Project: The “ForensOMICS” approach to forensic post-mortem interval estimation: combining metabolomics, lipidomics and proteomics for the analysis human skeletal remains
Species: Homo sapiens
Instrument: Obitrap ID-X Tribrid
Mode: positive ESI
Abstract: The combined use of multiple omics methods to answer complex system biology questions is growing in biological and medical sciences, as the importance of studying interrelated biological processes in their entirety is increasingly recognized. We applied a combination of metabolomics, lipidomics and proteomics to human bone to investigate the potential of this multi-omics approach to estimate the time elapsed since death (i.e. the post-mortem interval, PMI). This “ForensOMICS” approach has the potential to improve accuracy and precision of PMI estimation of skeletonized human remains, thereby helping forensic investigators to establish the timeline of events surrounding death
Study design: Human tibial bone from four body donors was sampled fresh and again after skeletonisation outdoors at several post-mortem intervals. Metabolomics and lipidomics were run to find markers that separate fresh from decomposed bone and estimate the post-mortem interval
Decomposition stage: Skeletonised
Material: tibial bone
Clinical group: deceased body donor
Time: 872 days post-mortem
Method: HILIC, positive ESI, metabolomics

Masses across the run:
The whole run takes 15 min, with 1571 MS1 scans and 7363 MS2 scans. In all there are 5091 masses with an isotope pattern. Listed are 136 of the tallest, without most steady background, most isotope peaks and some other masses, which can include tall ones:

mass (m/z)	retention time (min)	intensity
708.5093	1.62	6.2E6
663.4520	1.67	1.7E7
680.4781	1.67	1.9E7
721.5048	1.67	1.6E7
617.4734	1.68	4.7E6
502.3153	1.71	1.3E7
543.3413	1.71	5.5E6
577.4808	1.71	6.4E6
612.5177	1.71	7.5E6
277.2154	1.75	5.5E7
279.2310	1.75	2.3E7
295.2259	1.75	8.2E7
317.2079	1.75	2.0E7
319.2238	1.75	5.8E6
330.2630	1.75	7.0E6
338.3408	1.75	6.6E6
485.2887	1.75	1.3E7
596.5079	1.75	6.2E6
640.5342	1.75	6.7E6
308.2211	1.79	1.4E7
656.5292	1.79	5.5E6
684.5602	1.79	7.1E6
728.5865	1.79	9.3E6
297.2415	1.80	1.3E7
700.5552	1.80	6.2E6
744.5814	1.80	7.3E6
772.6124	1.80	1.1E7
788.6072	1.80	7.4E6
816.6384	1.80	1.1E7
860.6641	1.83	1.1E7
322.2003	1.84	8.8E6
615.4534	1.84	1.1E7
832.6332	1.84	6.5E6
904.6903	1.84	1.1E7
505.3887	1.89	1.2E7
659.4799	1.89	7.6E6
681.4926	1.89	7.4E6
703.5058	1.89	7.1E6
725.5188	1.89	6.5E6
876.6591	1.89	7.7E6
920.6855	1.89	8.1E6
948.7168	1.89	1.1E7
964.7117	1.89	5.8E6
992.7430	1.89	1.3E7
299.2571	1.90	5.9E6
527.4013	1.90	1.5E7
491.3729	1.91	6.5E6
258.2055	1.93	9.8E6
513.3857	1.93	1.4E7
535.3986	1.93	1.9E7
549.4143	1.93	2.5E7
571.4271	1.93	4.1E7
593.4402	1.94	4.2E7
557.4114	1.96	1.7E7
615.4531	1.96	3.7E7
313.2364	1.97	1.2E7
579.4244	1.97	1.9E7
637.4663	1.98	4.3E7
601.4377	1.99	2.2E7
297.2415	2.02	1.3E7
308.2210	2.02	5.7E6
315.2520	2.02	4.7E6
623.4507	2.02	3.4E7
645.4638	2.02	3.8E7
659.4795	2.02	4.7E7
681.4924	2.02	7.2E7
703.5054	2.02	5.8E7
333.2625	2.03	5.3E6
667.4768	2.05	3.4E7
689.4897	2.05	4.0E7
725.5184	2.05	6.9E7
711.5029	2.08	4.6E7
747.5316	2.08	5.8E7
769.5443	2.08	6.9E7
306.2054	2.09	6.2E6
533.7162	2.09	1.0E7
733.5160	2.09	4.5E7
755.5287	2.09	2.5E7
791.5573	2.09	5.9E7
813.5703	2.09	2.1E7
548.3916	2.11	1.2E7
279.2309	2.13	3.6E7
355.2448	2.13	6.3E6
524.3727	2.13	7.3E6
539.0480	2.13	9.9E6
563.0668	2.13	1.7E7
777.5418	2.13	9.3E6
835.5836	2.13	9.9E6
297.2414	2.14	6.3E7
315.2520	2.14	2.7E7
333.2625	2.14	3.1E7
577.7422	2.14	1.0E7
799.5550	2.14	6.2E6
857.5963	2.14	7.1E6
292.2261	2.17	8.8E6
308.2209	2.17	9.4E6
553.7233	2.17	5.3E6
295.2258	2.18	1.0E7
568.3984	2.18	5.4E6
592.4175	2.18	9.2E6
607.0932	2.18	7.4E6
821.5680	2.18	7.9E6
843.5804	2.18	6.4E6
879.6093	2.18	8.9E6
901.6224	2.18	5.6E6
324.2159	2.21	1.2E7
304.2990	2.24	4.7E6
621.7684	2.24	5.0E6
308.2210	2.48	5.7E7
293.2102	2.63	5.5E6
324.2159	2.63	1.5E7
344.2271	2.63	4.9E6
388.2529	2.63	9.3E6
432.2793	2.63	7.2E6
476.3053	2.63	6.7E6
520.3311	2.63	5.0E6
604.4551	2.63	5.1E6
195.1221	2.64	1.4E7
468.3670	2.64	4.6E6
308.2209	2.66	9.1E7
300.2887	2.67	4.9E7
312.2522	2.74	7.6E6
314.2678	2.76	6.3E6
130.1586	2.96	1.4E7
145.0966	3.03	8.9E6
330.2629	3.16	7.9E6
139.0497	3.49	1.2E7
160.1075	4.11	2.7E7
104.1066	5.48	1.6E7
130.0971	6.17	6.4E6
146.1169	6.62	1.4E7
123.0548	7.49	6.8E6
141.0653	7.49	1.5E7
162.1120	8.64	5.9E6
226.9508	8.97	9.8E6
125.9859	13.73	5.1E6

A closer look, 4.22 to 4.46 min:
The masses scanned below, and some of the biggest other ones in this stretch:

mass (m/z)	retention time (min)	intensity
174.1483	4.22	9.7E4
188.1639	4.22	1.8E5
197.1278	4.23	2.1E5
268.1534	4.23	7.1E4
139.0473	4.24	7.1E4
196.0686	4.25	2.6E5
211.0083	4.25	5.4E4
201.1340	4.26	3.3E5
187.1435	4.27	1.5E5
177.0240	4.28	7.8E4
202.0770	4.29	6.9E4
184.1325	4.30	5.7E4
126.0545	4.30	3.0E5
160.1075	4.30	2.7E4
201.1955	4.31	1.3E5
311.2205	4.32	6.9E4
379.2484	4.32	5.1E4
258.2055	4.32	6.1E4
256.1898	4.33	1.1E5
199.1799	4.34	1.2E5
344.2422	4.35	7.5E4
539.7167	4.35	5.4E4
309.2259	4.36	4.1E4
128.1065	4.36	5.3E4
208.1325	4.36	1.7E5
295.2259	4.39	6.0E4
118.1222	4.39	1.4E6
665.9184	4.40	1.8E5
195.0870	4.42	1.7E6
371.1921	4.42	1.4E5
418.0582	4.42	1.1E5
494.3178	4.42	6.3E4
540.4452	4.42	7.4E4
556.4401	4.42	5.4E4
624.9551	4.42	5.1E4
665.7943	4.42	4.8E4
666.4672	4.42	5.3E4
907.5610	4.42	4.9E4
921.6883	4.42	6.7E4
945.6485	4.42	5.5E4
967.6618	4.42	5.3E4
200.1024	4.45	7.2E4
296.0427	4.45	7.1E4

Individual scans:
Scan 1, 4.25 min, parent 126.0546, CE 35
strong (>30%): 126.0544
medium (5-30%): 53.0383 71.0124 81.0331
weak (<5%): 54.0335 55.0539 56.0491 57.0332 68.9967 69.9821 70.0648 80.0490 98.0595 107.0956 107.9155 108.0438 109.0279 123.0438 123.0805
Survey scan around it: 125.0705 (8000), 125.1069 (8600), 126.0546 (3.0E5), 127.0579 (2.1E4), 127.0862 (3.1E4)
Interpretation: C6H8NO2+; most likely C6H7NO2 as [M+H]+. No structure assigned. (p = 0.99).
Chance of each structure for C6H7NO2 [M+H]+:
2-methyl-4H-1,4-oxazepin-5-one, CC1=CNC(=O)C=CO1, p=6%
Cc1occc(=O)c1N (in silico), p=4%
Cc1c(N)occc1=O (in silico), p=3%
not listed, p=87%
Peaks:
53.0383 C4H5+
54.0335 C3H4N+
55.0539 C4H7+
56.0491 C3H6N+
57.0332 C3H5O+
68.9967 C3HO2+
70.0648 C4H8N+
71.0124 C3H3O2+
80.0490 C5H6N+
81.0331 C5H5O+
98.0595 C5H8NO+
108.0438 C6H6NO+
109.0279 C6H5O2+
126.0544 precursor

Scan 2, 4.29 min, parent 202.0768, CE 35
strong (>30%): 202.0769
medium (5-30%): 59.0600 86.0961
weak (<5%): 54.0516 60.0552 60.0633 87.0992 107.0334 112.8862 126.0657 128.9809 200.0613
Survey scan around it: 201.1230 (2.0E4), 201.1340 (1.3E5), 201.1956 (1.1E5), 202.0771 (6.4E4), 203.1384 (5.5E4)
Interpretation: Formula: undetermined. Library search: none.

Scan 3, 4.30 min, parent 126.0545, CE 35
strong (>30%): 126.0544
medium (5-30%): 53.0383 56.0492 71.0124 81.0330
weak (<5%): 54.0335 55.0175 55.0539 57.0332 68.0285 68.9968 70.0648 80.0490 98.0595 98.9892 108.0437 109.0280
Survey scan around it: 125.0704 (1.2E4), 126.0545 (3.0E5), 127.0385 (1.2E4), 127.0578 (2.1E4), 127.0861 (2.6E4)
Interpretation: C6H8NO2+; most likely C6H7NO2 as [M+H]+. No structure assigned. (p = 0.99).
Chance of each structure for C6H7NO2 [M+H]+:
2-methyl-4H-1,4-oxazepin-5-one, CC1=CNC(=O)C=CO1, p=6%
Cc1occc(=O)c1N (in silico), p=4%
Cc1c(N)occc1=O (in silico), p=3%
not listed, p=87%
Peaks:
53.0383 C4H5+
54.0335 C3H4N+
55.0175 C3H3O+
55.0539 C4H7+
56.0492 C3H6N+
57.0332 C3H5O+
68.9968 C3HO2+
70.0648 C4H8N+
71.0124 C3H3O2+
80.0490 C5H6N+
81.0330 C5H5O+
98.0595 C5H8NO+
108.0437 C6H6NO+
109.0280 C6H5O2+
126.0544 precursor

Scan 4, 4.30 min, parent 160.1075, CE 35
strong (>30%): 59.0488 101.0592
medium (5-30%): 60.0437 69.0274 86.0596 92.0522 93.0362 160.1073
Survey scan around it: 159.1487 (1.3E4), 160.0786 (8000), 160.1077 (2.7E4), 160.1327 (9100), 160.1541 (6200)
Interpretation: C6H14N3O2+; most likely C6H13N3O2 as [M+H]+. No structure assigned. (p = 0.97).
Chance of each structure for C6H13N3O2 [M+H]+:
Guanidinobutyric acid methyl ester, COC(=O)CCCNC(=N)N, p=48%
not listed, p=52%
Peaks:
59.0488 C3H7O+
60.0437 C2H6NO+
86.0596 C4H8NO+
101.0592 C5H9O2+
160.1073 precursor

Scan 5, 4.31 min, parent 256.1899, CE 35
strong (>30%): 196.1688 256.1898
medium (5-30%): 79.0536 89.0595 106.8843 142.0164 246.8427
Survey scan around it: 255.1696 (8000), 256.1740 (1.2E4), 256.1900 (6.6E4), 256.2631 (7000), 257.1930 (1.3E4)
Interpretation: Ion formula probably C14H26NO3+. (p = 0.68).
Peaks:
79.0536 C6H7+
196.1688 C12H22NO+
256.1898 precursor

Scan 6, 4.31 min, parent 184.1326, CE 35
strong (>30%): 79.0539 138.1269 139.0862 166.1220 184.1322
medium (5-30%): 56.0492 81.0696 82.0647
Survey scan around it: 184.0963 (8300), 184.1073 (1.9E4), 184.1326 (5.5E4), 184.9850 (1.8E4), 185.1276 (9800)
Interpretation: C10H18NO2+; most likely C10H17NO2 as [M+H]+. No structure assigned. (p = 0.82).
Peaks:
56.0492 C3H6N+
79.0539 C6H7+
81.0696 C6H9+
82.0647 C5H8N+
138.1269 C9H16N+
166.1220 C10H16NO+
184.1322 precursor

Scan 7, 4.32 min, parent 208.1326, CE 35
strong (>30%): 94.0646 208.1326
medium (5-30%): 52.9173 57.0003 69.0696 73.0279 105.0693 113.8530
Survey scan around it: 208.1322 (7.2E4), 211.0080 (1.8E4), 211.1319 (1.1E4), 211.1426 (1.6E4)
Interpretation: C12H18NO2+; most likely C12H18NO2 as [M]+. No structure assigned. (p = 0.70).
Peaks:
69.0696 C5H9+
73.0279 C3H5O2+
94.0646 C6H8N+
105.0693 C8H9+
208.1326 precursor

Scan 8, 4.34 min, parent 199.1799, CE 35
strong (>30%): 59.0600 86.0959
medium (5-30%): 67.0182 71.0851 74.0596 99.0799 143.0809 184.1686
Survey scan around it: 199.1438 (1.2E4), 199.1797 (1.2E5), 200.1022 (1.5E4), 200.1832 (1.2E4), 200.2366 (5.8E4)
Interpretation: The ion is C11H23N2O+. (p = 0.90).
Peaks:
59.0600 C2H7N2+
67.0182 C4H3O+
71.0851 C5H11+
74.0596 C3H8NO+
86.0959 C5H12N+
99.0799 C6H11O+

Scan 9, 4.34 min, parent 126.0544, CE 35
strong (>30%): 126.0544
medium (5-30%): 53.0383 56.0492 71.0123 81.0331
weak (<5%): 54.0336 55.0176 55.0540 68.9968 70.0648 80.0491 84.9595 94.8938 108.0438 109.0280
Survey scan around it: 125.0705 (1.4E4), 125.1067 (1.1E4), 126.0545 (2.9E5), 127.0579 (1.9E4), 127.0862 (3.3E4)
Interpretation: C6H8NO2+; most likely C6H7NO2 as [M+H]+. No structure assigned. (p = 0.99).
Chance of each structure for C6H7NO2 [M+H]+:
2-methyl-4H-1,4-oxazepin-5-one, CC1=CNC(=O)C=CO1, p=6%
Cc1occc(=O)c1N (in silico), p=4%
Cc1c(N)occc1=O (in silico), p=3%
not listed, p=87%
Peaks:
53.0383 C4H5+
54.0336 C3H4N+
55.0176 C3H3O+
55.0540 C4H7+
56.0492 C3H6N+
68.9968 C3HO2+
70.0648 C4H8N+
71.0123 C3H3O2+
80.0491 C5H6N+
81.0331 C5H5O+
108.0438 C6H6NO+
109.0280 C6H5O2+
126.0544 precursor

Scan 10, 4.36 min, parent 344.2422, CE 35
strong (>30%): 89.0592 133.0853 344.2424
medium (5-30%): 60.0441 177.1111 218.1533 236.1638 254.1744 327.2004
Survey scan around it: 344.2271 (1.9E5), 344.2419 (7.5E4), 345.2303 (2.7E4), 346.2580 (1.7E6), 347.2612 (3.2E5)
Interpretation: Ion formula probably C18H34NO5+. This spectrum alone may not be enough to confirm it. (p = 0.84) The spectrum may be mixed.
Peaks:
60.0441 C2H6NO+
254.1744 C14H24NO3+
344.2424 precursor

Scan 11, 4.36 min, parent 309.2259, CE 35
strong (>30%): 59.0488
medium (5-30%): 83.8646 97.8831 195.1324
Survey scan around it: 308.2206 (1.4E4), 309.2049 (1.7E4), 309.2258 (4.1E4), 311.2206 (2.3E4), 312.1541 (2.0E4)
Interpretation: Tentatively PPG (5), CC(O)COC(C)COC(C)COC(C)COC(C)CO (C15H32O6, [M+H]+). This scan alone may not settle the call. (p = 0.57).
Chance of each structure for C15H32O6 [M+H]+:
PPG (5), CC(O)COC(C)COC(C)COC(C)COC(C)CO, p=57%
CC(O)COCC(C)OC(C)COCC(C)OC(C)CO, p=4%
CC(O)COC(C)COCC(C)OCC(C)OCC(C)O, p=3%
not listed, p=36%
Peaks:
59.0488 C3H7O+

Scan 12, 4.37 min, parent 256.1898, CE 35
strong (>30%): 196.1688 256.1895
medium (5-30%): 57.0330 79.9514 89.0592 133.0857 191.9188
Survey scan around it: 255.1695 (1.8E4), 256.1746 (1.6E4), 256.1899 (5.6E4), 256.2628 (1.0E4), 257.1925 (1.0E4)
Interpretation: The ion is C14H26NO3+. (p = 0.98).
Peaks:
57.0330 C3H5O+
196.1688 C12H22NO+
256.1895 precursor

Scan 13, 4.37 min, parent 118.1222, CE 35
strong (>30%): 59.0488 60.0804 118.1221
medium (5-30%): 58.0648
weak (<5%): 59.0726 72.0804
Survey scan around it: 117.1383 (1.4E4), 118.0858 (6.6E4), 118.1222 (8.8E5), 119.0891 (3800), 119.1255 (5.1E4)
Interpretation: The ion is C6H16NO+. (p = 1.00). Class: Organonitrogen compounds.
Peaks:
58.0648 C3H8N+
59.0488 C3H7O+
60.0804 C3H10N+
72.0804 C4H10N+
118.1221 precursor

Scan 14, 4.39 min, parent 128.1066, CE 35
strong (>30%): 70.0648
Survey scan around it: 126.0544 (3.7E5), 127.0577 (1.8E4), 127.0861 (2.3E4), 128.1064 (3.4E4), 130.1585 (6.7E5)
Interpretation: The ion is C7H14NO+. (p = 0.99).
Peaks:
70.0648 C4H8N+

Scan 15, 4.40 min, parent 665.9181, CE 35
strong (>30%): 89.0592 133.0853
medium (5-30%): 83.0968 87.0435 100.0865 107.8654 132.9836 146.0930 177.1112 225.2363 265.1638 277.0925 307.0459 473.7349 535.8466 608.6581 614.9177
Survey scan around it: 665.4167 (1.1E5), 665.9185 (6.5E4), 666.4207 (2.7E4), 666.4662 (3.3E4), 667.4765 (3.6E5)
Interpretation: Formula: undetermined. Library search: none. The spectrum may be mixed.

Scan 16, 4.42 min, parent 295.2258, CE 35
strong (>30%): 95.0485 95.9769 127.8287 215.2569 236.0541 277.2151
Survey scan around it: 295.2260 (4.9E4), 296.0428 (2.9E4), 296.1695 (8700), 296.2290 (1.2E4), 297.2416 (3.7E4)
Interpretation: Ion formula probably C18H31O3+. Some main peaks are unassigned, so the spectrum may be mixed.

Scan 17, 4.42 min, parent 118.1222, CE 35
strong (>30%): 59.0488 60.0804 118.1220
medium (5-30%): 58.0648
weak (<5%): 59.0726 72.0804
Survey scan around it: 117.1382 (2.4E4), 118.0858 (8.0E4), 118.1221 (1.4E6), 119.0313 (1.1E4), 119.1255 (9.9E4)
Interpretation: The ion is C6H16NO+. (p = 1.00).
Peaks:
58.0648 C3H8N+
59.0488 C3H7O+
60.0804 C3H10N+
72.0804 C4H10N+
118.1220 precursor

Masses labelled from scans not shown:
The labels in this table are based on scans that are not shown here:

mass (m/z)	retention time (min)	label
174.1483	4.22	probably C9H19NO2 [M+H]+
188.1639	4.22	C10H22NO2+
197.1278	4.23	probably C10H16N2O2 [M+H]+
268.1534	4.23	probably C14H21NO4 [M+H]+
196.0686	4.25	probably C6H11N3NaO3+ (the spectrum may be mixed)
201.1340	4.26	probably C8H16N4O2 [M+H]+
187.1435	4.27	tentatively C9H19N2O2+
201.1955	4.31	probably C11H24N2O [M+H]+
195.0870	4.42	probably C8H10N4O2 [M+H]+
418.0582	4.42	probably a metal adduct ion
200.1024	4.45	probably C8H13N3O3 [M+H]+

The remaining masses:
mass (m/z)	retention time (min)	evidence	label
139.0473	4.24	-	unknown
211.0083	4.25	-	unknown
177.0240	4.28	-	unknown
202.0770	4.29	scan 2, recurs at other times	unknown (perhaps background, or a peak's tail)
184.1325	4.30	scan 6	probably C10H17NO2 [M+H]+
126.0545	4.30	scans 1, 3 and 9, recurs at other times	probably C6H7NO2 [M+H]+ (perhaps background, or a peak's tail)
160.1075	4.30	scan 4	probably C6H13N3O2 [M+H]+
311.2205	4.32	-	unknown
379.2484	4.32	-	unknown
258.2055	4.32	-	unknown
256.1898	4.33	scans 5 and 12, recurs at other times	tentatively C14H26NO3+ (perhaps background, or a peak's tail)
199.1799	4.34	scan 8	C11H23N2O+
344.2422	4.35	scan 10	tentatively C18H34NO5+ (the spectrum may be mixed)
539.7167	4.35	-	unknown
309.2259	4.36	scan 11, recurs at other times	tentatively PPG (5), C15H32O6 [M+H]+, usually a lab contaminant (perhaps background, or a peak's tail)
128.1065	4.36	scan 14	C7H14NO+
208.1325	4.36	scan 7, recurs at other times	probably C12H18NO2 [M]+ (perhaps background, or a peak's tail)
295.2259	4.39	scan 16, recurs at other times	tentatively C18H31O3+ (the spectrum may be mixed) (perhaps background, or a peak's tail)
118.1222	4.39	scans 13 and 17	C6H16NO+
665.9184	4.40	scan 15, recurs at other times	unknown (perhaps background, or a peak's tail)
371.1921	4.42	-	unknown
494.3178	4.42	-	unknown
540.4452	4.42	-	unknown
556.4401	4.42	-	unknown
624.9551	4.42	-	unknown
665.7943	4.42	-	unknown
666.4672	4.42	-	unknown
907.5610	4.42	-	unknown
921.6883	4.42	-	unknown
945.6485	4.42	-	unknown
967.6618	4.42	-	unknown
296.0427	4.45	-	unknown